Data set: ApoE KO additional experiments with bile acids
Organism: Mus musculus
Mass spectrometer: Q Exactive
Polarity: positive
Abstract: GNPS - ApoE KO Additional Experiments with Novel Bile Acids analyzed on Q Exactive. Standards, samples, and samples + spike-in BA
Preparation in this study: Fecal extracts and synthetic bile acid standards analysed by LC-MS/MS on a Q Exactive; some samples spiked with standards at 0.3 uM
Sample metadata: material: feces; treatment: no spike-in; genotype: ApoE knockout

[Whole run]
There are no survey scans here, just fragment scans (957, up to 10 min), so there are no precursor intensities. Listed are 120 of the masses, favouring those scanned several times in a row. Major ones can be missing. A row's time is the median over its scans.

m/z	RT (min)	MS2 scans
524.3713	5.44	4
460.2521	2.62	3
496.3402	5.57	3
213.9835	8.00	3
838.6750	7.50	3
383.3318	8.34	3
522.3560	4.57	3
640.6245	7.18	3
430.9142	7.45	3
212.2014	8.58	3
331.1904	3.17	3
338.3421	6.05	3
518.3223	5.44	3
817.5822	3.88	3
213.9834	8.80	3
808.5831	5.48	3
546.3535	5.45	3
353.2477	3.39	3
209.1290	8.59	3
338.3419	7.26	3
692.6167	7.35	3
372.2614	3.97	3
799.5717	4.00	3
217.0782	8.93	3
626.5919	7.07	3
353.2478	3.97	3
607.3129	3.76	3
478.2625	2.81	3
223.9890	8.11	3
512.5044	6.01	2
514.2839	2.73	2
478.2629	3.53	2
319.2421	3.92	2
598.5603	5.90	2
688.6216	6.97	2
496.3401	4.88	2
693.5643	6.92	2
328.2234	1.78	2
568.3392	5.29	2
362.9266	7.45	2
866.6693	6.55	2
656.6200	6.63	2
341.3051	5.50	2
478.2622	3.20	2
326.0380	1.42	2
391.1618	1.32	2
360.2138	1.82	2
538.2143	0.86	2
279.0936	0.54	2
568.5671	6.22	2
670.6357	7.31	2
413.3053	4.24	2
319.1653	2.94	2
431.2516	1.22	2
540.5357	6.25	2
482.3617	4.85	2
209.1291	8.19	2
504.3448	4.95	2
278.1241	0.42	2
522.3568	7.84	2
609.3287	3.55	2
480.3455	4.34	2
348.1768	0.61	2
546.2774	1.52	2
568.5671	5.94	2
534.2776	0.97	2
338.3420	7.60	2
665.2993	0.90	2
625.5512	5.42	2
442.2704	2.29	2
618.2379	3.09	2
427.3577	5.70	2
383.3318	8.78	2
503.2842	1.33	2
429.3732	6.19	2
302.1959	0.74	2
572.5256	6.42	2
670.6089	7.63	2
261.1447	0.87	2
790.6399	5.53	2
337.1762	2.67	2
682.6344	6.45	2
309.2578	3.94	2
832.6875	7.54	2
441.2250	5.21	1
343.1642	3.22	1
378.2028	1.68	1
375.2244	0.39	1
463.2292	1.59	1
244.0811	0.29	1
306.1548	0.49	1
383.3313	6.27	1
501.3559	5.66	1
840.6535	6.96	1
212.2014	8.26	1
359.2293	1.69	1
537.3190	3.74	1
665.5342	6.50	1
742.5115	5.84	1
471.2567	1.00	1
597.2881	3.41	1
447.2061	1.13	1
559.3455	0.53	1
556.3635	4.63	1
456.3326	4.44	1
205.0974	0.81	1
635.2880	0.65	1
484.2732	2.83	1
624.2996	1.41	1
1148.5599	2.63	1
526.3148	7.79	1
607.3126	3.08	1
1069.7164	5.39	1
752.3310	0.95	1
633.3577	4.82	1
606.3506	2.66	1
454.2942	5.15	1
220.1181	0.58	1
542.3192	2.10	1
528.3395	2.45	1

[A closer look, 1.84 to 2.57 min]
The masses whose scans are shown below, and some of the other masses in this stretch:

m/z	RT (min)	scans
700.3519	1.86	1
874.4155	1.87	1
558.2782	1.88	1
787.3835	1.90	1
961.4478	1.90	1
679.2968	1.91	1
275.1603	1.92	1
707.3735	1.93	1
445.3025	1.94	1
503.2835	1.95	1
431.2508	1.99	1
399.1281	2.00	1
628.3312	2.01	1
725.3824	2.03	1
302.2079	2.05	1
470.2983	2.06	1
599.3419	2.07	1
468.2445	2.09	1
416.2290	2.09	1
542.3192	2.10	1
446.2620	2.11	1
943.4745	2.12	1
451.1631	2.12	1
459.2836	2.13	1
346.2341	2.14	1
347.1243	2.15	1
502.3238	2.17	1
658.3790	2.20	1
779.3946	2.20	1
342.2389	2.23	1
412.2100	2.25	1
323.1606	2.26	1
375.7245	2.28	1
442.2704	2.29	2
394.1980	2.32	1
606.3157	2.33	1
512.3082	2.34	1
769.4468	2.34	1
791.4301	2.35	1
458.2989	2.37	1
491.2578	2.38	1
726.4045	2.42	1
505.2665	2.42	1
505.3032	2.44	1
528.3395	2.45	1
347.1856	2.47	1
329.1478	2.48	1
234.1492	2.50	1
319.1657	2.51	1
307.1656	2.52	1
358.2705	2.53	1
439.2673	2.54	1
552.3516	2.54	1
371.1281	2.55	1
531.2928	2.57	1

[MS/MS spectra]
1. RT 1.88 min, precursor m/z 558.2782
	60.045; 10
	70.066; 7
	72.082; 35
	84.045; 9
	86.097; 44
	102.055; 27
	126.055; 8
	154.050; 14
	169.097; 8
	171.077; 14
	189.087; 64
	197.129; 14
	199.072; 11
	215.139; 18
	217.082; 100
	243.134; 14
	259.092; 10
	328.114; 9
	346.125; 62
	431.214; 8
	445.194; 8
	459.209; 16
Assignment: Ion formula probably C24H40N5O10+. Confidence 0.65.
Peaks: m/z 60.045 C2H6NO+ | m/z 70.066 C4H8N+ | m/z 72.082 C4H10N+ | m/z 84.045 C4H6NO+ | m/z 86.097 C5H12N+ | m/z 102.055 C4H8NO2+ | m/z 126.055 C6H8NO2+ | m/z 154.050 C7H8NO3+ | m/z 169.097 C8H13N2O2+ | m/z 171.077 C7H11N2O3+ | m/z 189.087 C7H13N2O4+ | m/z 197.129 C10H17N2O2+ | m/z 199.072 C8H11N2O4+ | m/z 215.139 C10H19N2O3+ | m/z 217.082 C8H13N2O5+ | m/z 243.134 C11H19N2O4+ | m/z 259.092 C10H15N2O6+ | m/z 328.114 C13H18N3O7+ | m/z 346.125 C13H20N3O8+ | m/z 431.214 C18H31N4O8+ | m/z 445.194 C18H29N4O9+ | m/z 459.209 C19H31N4O9+ (loss of C5H9NO)

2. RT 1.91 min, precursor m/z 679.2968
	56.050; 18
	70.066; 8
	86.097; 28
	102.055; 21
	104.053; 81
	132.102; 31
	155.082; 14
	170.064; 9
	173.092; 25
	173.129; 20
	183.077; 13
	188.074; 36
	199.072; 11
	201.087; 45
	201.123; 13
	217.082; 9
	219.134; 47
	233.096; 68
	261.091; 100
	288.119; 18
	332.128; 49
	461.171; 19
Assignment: By mass alone: 173.129 C8H17N2O2+, 173.092 C7H13N2O3+, 155.082 C7H11N2O2+, 132.102 C6H14NO2+, 102.055 C4H8NO2+, 86.097 C5H12N+, 70.066 C4H8N+. Commonly read as 86.097 (leucine or isoleucine immonium), though other structures fit.

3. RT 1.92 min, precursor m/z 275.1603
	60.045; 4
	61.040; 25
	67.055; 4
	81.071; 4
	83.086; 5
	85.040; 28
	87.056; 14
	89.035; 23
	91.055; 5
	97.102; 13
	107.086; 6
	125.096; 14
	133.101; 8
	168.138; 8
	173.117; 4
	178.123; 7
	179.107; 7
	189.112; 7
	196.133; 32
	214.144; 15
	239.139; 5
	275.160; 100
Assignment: Ion formula probably C12H23N2O5+. Confidence 0.54.
Peaks: m/z 60.045 C2H6NO+ | m/z 67.055 C5H7+ | m/z 81.071 C6H9+ | m/z 83.086 C6H11+ | m/z 85.040 C3H5N2O+ | m/z 87.056 C3H7N2O+ | m/z 89.035 C2H5N2O2+ | m/z 91.055 C7H7+ | m/z 97.102 C7H13+ | m/z 107.086 C8H11+ | m/z 125.096 C8H13O+ | m/z 133.101 C10H13+ | m/z 168.138 C10H18NO+ | m/z 173.117 C9H17O3+ | m/z 178.123 C11H16NO+ | m/z 179.107 C11H15O2+ | m/z 189.112 C9H17O4+ (loss of C3H6N2O) | m/z 196.133 C11H18NO2+ (loss of CH5NO3) | m/z 214.144 C11H20NO3+ (loss of CH3NO2) | m/z 239.139 C12H19N2O3+ (loss of 2 H2O) | m/z 275.160 precursor

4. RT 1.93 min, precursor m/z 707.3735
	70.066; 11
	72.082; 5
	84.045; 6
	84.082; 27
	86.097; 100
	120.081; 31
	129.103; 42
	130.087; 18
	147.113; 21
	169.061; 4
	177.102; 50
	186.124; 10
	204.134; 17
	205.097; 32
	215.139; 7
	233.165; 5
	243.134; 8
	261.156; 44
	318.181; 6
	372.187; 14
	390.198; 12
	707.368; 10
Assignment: By mass alone: 147.113 C6H15N2O2+, 130.087 C6H12NO2+, 129.103 C6H13N2O+, 120.081 C8H10N+, 86.097 C5H12N+, 84.082 C5H10N+, 84.045 C4H6NO+. Commonly read as 120.081 (phenylalanine immonium), 86.097 (leucine or isoleucine immonium), 84.082 (lysine or pipecolate immonium), though other structures fit.

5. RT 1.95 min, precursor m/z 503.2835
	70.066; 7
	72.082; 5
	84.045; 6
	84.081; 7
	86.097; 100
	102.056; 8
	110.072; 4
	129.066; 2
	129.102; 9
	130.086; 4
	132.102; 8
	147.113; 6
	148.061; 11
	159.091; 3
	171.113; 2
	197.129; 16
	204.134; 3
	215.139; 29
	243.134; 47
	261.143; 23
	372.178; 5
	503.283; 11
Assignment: By mass alone: 148.061 C5H10NO4+, 147.113 C6H15N2O2+, 132.102 C6H14NO2+, 129.102 C6H13N2O+, 102.056 C4H8NO2+, 86.097 C5H12N+, 84.081 C5H10N+, 84.045 C4H6NO+, 72.082 C4H10N+.

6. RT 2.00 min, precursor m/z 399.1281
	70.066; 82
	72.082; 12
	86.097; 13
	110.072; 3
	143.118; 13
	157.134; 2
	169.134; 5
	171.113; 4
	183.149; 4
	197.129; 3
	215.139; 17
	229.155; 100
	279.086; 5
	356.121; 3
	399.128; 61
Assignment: The ion is C17H20N4NaO6+. Confidence 0.97. Likely class: Pteridines and derivatives.
Peaks: m/z 70.066 C4H8N+ | m/z 72.082 C4H10N+ | m/z 86.097 C5H12N+ | m/z 143.118 C7H15N2O+ | m/z 169.134 C9H17N2O+ | m/z 279.086 C13H12N4NaO2+ | m/z 399.128 precursor

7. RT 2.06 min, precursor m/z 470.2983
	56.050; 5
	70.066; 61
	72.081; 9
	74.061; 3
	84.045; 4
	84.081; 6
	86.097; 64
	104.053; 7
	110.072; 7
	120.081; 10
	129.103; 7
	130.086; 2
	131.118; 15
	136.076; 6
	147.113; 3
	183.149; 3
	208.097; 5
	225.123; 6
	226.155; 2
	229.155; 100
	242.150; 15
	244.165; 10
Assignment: [M+H]+ of C22H39N5O6; a weak lead is CCC(C)C(NC(=O)C1CCCN1C(=O)C(CCC(N)=O)NC(=O)C(N)CC(C)C)C(=O)O or something close to it. Confidence 0.52.
Peaks: m/z 56.050 C3H6N+ | m/z 70.066 C4H8N+ | m/z 72.081 C4H10N+ | m/z 84.045 C4H6NO+ | m/z 84.081 C5H10N+ | m/z 86.097 C5H12N+ | m/z 110.072 C5H8N3+ | m/z 120.081 C8H10N+ | m/z 129.103 C6H13N2O+ | m/z 131.118 C6H15N2O+ | m/z 136.076 C8H10NO+ | m/z 208.097 C11H14NO3+ | m/z 225.123 C11H17N2O3+ | m/z 229.155 C11H21N2O3+ | m/z 242.150 C11H20N3O3+ | m/z 244.165 C11H22N3O3+

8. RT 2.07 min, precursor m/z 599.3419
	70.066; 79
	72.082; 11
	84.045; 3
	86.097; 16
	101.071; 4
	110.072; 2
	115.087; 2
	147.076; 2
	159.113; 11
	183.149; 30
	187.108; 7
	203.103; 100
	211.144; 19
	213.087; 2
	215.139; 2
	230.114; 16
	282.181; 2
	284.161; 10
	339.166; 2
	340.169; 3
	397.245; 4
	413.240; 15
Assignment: Ion formula probably C27H47N6O9+. This spectrum alone may not be enough to confirm it. Confidence 0.60.
Peaks: m/z 70.066 C4H8N+ | m/z 72.082 C4H10N+ | m/z 86.097 C5H12N+ | m/z 159.113 C7H15N2O2+ | m/z 183.149 C10H19N2O+ | m/z 187.108 C8H15N2O3+ | m/z 203.103 C8H15N2O4+ | m/z 211.144 C11H19N2O2+ | m/z 230.114 C9H16N3O4+ | m/z 284.161 C13H22N3O4+ | m/z 413.240 C19H33N4O6+

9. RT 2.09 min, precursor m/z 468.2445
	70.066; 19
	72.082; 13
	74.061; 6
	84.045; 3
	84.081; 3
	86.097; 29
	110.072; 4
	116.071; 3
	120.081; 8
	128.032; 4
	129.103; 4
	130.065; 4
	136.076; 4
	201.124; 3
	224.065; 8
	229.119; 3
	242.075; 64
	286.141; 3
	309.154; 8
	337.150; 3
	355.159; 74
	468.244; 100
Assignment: Ion formula probably C19H35N5NaO7+. Another ion of the same compound would help confirm this. Confidence 0.72.
Peaks: m/z 70.066 C4H8N+ | m/z 72.082 C4H10N+ | m/z 74.061 C3H8NO+ | m/z 84.081 C5H10N+ | m/z 86.097 C5H12N+ | m/z 110.072 C5H8N3+ | m/z 120.081 C8H10N+ | m/z 128.032 C3H7NNaO3+ | m/z 129.103 C6H13N2O+ | m/z 130.065 C9H8N+ | m/z 136.076 C8H10NO+ | m/z 201.124 C9H17N2O3+ | m/z 224.065 C7H11N3NaO4+ | m/z 242.075 C7H13N3NaO5+ | m/z 309.154 C12H22N4NaO4+ | m/z 337.150 C13H22N4NaO5+ | m/z 355.159 C13H24N4NaO6+ | m/z 468.244 precursor

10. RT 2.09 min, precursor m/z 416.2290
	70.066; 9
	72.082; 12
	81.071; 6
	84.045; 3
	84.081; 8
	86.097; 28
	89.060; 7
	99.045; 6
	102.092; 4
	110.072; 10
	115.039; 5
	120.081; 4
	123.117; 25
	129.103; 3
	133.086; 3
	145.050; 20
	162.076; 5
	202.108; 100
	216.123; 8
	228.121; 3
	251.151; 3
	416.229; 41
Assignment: Ranked ion formulas (unconfirmed): C20H34NO8+, score 0.45. By mass alone: 145.050 C6H9O4+, 123.117 C9H15+, 110.072 C5H8N3+, 99.045 C5H7O2+, 89.060 C4H9O2+, 86.097 C5H12N+, 84.081 C5H10N+, 81.071 C6H9+. Commonly read as 86.097 (leucine or isoleucine immonium), though other structures fit.

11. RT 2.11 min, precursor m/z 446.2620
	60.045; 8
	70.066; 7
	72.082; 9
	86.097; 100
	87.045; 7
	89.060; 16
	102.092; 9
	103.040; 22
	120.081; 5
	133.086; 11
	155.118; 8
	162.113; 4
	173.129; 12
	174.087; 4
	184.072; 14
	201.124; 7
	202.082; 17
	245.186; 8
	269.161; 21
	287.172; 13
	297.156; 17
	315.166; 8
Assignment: C19H36N5O7+; most likely C19H35N5O7 as [M+H]+. No structure assigned. Confidence 0.79.
Peaks: m/z 60.045 C2H6NO+ | m/z 70.066 C4H8N+ | m/z 72.082 C4H10N+ | m/z 86.097 C5H12N+ | m/z 87.045 C4H7O2+ | m/z 89.060 C4H9O2+ | m/z 102.092 C5H12NO+ | m/z 103.040 C4H7O3+ | m/z 120.081 C8H10N+ | m/z 133.086 C6H13O3+ | m/z 155.118 C8H15N2O+ | m/z 173.129 C8H17N2O2+ | m/z 184.072 C7H10N3O3+ | m/z 201.124 C9H17N2O3+ | m/z 202.082 C7H12N3O4+ | m/z 245.186 C12H25N2O3+ | m/z 287.172 C12H23N4O4+ | m/z 297.156 C13H21N4O4+ | m/z 315.166 C13H23N4O5+

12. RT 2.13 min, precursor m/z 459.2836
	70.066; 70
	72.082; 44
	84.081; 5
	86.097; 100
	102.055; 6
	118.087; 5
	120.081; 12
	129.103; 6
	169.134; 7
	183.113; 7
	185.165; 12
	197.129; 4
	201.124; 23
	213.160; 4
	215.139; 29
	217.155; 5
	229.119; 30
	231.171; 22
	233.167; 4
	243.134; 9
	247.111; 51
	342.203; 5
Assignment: Ion formula probably C21H39N4O7+. Confidence 0.70.
Peaks: m/z 70.066 C4H8N+ | m/z 72.082 C4H10N+ | m/z 84.081 C5H10N+ | m/z 86.097 C5H12N+ | m/z 102.055 C4H8NO2+ | m/z 118.087 C5H12NO2+ | m/z 120.081 C8H10N+ | m/z 129.103 C6H13N2O+ | m/z 169.134 C9H17N2O+ | m/z 183.113 C9H15N2O2+ | m/z 185.165 C10H21N2O+ | m/z 197.129 C10H17N2O2+ | m/z 201.124 C9H17N2O3+ | m/z 213.160 C11H21N2O2+ | m/z 215.139 C10H19N2O3+ | m/z 217.155 C10H21N2O3+ | m/z 229.119 C10H17N2O4+ | m/z 231.171 C11H23N2O3+ | m/z 243.134 C11H19N2O4+ | m/z 247.111 C16H13N3+• | m/z 342.203 C16H28N3O5+

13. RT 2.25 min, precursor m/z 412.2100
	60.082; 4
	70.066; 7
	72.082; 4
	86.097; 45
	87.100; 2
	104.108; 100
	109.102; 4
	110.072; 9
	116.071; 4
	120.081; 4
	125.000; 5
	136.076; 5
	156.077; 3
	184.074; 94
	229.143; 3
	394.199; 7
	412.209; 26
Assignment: A weak lead: LPC 9:1;O, C17H34NO8P, [M+H]+. Confidence 0.75.
Peaks: m/z 60.082 C3H10N+ | m/z 70.066 C4H8N+ | m/z 72.082 C4H10N+ | m/z 86.097 C5H12N+ | m/z 104.108 C5H14NO+ | m/z 125.000 C2H6O4P+ | m/z 136.076 C8H10NO+ | m/z 184.074 C5H15NO4P+ | m/z 394.199 C17H33NO7P+ (loss of H2O) | m/z 412.209 precursor

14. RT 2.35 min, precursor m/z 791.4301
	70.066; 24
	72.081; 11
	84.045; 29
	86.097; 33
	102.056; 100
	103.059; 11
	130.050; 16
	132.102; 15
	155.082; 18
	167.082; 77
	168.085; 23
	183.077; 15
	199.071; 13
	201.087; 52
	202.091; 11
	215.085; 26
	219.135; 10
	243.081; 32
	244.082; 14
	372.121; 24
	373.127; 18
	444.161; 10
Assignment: C35H60N8NaO11+; most likely C35H60N8O11 as [M+Na]+. No structure assigned. Another ion of the same compound would help confirm this. Confidence 0.83.
Peaks: m/z 70.066 C4H8N+ | m/z 72.081 C4H10N+ | m/z 84.045 C4H6NO+ | m/z 86.097 C5H12N+ | m/z 102.056 C4H8NO2+ | m/z 130.050 C5H8NO3+ | m/z 132.102 C6H14NO2+ | m/z 155.082 C7H11N2O2+ | m/z 167.082 C8H11N2O2+ | m/z 183.077 C8H11N2O3+ | m/z 219.135 C9H19N2O4+

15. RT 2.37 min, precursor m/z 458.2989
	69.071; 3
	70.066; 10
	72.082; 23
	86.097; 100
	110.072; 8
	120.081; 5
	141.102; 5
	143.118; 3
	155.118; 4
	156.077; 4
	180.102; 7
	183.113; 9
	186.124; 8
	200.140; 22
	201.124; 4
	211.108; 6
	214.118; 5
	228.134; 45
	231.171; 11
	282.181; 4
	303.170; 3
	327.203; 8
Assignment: C21H40N5O6+; most likely C21H39N5O6 as [M+H]+. No structure assigned. Confidence 0.84.
Peaks: m/z 70.066 C4H8N+ | m/z 72.082 C4H10N+ | m/z 86.097 C5H12N+ | m/z 110.072 C5H8N3+ | m/z 120.081 C8H10N+ | m/z 141.102 C7H13N2O+ | m/z 156.077 C6H10N3O2+ | m/z 180.102 C10H14NO2+ | m/z 183.113 C9H15N2O2+ | m/z 186.124 C8H16N3O2+ | m/z 200.140 C9H18N3O2+ | m/z 211.108 C10H15N2O3+ | m/z 214.118 C9H16N3O3+ | m/z 228.134 C10H18N3O3+ | m/z 231.171 C11H23N2O3+ | m/z 282.181 C14H24N3O3+ | m/z 327.203 C15H27N4O4+

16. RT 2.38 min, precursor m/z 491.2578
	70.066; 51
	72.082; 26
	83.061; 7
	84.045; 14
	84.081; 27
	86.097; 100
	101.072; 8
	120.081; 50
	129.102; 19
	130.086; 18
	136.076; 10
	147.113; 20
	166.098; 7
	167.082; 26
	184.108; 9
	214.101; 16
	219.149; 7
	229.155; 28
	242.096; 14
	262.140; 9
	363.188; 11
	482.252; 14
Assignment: By mass alone: 167.082 C8H11N2O2+, 166.098 C8H12N3O+, 147.113 C6H15N2O2+, 136.076 C8H10NO+, 130.086 C6H12NO2+, 129.102 C6H13N2O+, 120.081 C8H10N+, 101.072 C4H9N2O+, 86.097 C5H12N+, 84.081 C5H10N+, 84.045 C4H6NO+, 83.061 C4H7N2+, 72.082 C4H10N+, 70.066 C4H8N+. Commonly read as 120.081 (phenylalanine immonium), 86.097 (leucine or isoleucine immonium), 84.081 (lysine or pipecolate immonium), though other structures fit.

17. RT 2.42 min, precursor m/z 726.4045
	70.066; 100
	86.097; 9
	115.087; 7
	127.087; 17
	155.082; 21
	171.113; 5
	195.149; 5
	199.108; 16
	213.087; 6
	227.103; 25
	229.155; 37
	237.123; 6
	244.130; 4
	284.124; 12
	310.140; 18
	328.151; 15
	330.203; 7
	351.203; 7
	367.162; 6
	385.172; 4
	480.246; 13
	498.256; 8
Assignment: By mass alone: 155.082 C7H11N2O2+, 127.087 C6H11N2O+, 115.087 C5H11N2O+, 86.097 C5H12N+, 70.066 C4H8N+. Commonly read as 70.066 (proline immonium), though other structures fit.

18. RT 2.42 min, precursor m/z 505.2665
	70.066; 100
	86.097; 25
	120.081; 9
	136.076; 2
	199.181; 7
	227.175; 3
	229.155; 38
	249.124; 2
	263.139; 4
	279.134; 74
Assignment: C25H37N4O7+; most likely C25H36N4O7 as [M+H]+. No structure assigned. Confidence 0.91.
Peaks: m/z 70.066 C4H8N+ | m/z 86.097 C5H12N+ | m/z 120.081 C8H10N+ | m/z 199.181 C11H23N2O+ | m/z 229.155 C11H21N2O3+ | m/z 279.134 C14H19N2O4+

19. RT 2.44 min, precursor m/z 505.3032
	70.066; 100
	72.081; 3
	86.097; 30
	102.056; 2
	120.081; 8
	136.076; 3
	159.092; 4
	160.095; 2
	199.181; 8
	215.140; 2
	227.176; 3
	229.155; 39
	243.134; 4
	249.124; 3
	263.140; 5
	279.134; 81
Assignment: C26H41N4O6+; most likely C26H40N4O6 as [M+H]+. No structure assigned. Confidence 0.84. Likely class: Polypeptides.
Peaks: m/z 70.066 C4H8N+ | m/z 86.097 C5H12N+ | m/z 120.081 C8H10N+ | m/z 159.092 C10H11N2+ | m/z 199.181 C11H23N2O+ | m/z 229.155 C11H21N2O3+ | m/z 263.140 C14H19N2O3+ | m/z 279.134 C14H19N2O4+

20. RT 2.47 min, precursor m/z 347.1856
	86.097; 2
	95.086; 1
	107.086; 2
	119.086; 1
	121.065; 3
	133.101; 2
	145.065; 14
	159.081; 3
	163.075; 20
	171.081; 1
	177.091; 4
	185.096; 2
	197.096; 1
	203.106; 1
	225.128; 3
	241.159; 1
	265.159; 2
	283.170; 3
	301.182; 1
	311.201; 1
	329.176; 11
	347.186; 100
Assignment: The ion is best explained as C20H27O5+.
Peaks: m/z 95.086 C7H11+ | m/z 107.086 C8H11+ | m/z 119.086 C9H11+ | m/z 121.065 C8H9O+ | m/z 133.101 C10H13+ | m/z 145.065 C10H9O+ | m/z 159.081 C11H11O+ | m/z 163.075 C10H11O2+ | m/z 171.081 C12H11O+ | m/z 177.091 C11H13O2+ | m/z 185.096 C13H13O+ | m/z 197.096 C14H13O+ | m/z 203.106 C13H15O2+ | m/z 225.128 C16H17O+ | m/z 241.159 C17H21O+ | m/z 265.159 C19H21O+ | m/z 283.170 C19H23O2+ (loss of CH2O2 + H2O) | m/z 329.176 C20H25O4+ (loss of H2O) | m/z 347.186 precursor

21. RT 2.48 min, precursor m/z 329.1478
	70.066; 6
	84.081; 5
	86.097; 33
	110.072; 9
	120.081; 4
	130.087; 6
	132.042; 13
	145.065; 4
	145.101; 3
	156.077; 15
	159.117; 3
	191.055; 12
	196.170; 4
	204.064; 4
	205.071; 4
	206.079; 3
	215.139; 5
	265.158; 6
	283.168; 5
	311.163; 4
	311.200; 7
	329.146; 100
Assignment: The ion is C16H22N2NaO4+. Another ion of the same compound would help confirm this. Confidence 0.96.
Peaks: m/z 70.066 C4H8N+ | m/z 84.081 C5H10N+ | m/z 86.097 C5H12N+ | m/z 120.081 C8H10N+ | m/z 130.087 C6H12NO2+ | m/z 132.042 C6H7NNaO+ | m/z 145.065 C10H9O+ | m/z 145.101 C11H13+ | m/z 159.117 C12H15+ | m/z 191.055 C8H10NNaO3+• | m/z 204.064 C9H11NNaO3+ | m/z 205.071 C9H12NNaO3+• | m/z 206.079 C9H13NNaO3+ | m/z 215.139 C10H19N2O3+ | m/z 329.146 precursor

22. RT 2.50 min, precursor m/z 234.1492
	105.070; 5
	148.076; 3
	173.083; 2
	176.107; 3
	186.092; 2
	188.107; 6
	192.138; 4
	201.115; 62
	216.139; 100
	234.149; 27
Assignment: The ion is C14H20NO2+. Confidence 1.00. Likely class: Indoles and derivatives.
Peaks: m/z 105.070 C8H9+ | m/z 188.107 C12H14NO+ (loss of C2H6O) | m/z 201.115 C13H15NO+• | m/z 216.139 C14H18NO+ (loss of H2O) | m/z 234.149 precursor

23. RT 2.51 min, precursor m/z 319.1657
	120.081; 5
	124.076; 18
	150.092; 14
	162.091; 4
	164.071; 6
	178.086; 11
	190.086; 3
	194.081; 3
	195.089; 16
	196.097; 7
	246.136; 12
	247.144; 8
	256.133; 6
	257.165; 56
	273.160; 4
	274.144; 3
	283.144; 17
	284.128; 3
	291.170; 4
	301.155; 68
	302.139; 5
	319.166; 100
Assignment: C17H23N2O4+; most likely C17H22N2O4 as [M+H]+. No structure assigned. Confidence 0.90.
Peaks: m/z 120.081 C8H10N+ | m/z 124.076 C7H10NO+ | m/z 150.092 C9H12NO+ | m/z 162.091 C10H12NO+ | m/z 164.071 C9H10NO2+ | m/z 178.086 C10H12NO2+ | m/z 190.086 C11H12NO2+ | m/z 194.081 C10H12NO3+ | m/z 195.089 C10H13NO3+• | m/z 196.097 C10H14NO3+ | m/z 246.136 C14H18N2O2+• | m/z 247.144 C14H19N2O2+ (loss of C3H4O2) | m/z 256.133 C16H18NO2+ (loss of CH5NO2) | m/z 257.165 C16H21N2O+ (loss of CH2O3) | m/z 273.160 C16H21N2O2+ (loss of CH2O2) | m/z 274.144 C16H20NO3+ (loss of CH3NO) | m/z 283.144 C17H19N2O2+ (loss of 2 H2O) | m/z 284.128 C17H18NO3+ (loss of H2O + NH3) | m/z 291.170 C16H23N2O3+ (loss of CO) | m/z 301.155 C17H21N2O3+ (loss of H2O) | m/z 302.139 C17H20NO4+ (loss of NH3) | m/z 319.166 precursor

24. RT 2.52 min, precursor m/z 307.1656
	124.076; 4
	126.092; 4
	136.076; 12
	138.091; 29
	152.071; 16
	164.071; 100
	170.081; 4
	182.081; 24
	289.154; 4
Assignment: The ion is C16H23N2O4+. Confidence 0.99.
Peaks: m/z 126.092 C7H12NO+ | m/z 136.076 C8H10NO+ | m/z 138.091 C8H12NO+ | m/z 152.071 C8H10NO2+ | m/z 164.071 C9H10NO2+ | m/z 182.081 C9H12NO3+

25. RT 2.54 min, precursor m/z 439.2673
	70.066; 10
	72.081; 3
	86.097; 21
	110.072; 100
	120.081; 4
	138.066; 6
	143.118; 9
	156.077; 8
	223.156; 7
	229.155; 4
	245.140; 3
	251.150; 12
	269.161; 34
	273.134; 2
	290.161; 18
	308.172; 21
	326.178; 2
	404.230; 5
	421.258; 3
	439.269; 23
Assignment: Ion formula probably C20H35N6O5+. This spectrum alone may not be enough to confirm it. Confidence 0.59.
Peaks: m/z 70.066 C4H8N+ | m/z 86.097 C5H12N+ | m/z 110.072 C5H8N3+ | m/z 120.081 C8H10N+ | m/z 138.066 C6H8N3O+ | m/z 143.118 C7H15N2O+ | m/z 156.077 C6H10N3O2+ | m/z 223.156 C11H19N4O+ | m/z 229.155 C11H21N2O3+ | m/z 251.150 C12H19N4O2+ | m/z 269.161 C12H21N4O3+ | m/z 290.161 C14H20N5O2+ | m/z 308.172 C14H22N5O3+ | m/z 404.230 C20H30N5O4+ (loss of H2O + NH3) | m/z 439.269 precursor

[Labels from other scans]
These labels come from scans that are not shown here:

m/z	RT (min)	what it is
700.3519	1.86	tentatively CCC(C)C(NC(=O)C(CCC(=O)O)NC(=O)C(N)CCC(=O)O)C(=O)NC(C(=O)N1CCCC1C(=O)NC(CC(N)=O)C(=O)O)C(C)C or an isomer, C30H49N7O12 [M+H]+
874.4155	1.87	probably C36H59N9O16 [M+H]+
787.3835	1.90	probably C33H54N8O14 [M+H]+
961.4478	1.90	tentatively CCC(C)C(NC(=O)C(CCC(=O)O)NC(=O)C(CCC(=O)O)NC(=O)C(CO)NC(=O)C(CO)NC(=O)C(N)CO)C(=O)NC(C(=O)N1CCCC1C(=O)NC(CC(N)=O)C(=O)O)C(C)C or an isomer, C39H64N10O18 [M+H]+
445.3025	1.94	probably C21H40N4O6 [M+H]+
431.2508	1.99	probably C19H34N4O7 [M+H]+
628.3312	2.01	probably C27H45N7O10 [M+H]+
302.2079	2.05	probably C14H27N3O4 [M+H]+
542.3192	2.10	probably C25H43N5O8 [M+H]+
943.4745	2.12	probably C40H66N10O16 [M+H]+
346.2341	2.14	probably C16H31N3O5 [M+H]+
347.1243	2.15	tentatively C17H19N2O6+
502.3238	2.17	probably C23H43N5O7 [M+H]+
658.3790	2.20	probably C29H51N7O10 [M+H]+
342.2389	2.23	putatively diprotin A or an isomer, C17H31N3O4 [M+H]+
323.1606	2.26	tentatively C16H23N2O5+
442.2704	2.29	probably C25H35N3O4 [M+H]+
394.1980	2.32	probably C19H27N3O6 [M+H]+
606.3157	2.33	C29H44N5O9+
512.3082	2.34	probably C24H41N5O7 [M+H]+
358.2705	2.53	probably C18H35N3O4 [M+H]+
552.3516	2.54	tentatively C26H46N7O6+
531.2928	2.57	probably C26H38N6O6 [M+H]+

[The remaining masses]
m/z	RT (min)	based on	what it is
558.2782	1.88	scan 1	tentatively C24H40N5O10+
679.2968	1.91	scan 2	unknown
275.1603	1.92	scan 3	tentatively C12H23N2O5+
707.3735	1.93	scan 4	unknown
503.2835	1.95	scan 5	unknown
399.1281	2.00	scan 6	C17H20N4NaO6+
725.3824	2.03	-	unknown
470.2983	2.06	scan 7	tentatively CCC(C)C(NC(=O)C1CCCN1C(=O)C(CCC(N)=O)NC(=O)C(N)CC(C)C)C(=O)O or an isomer, C22H39N5O6 [M+H]+
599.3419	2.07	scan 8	tentatively C27H47N6O9+
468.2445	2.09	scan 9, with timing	probably [M+Na]+ of the molecule that gives 446.2620 (C19H35N5O7)
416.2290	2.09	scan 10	unknown
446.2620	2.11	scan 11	probably C19H35N5O7 [M+H]+
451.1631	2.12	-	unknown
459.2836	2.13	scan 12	tentatively C21H39N4O7+
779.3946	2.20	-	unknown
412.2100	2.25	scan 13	tentatively LPC 9:1;O, C17H34NO8P [M+H]+
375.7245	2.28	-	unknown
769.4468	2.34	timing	probably [M+H]+ of the molecule that gives 791.4301 (C35H60N8O11)
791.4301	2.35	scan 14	probably C35H60N8O11 [M+Na]+
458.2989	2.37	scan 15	probably C21H39N5O6 [M+H]+
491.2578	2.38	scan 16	unknown
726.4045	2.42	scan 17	unknown
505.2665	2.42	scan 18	probably C25H36N4O7 [M+H]+
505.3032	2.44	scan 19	probably C26H40N4O6 [M+H]+
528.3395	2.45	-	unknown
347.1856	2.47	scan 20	C20H27O5+
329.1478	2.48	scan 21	probably C16H22N2NaO4+
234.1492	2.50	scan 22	C14H20NO2+
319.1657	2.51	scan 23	probably C17H22N2O4 [M+H]+
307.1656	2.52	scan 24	C16H23N2O4+
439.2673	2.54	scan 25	tentatively C20H35N6O5+
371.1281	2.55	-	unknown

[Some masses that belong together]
- At 2.11 min, 2 masses probably come from one molecule, C19H35N5O7: 446.2620 [M+H]+ and 468.2445 [M+Na]+.
- At 2.35 min, 2 masses probably come from one molecule, C35H60N8O11: 791.4301 [M+Na]+ and 769.4468 [M+H]+.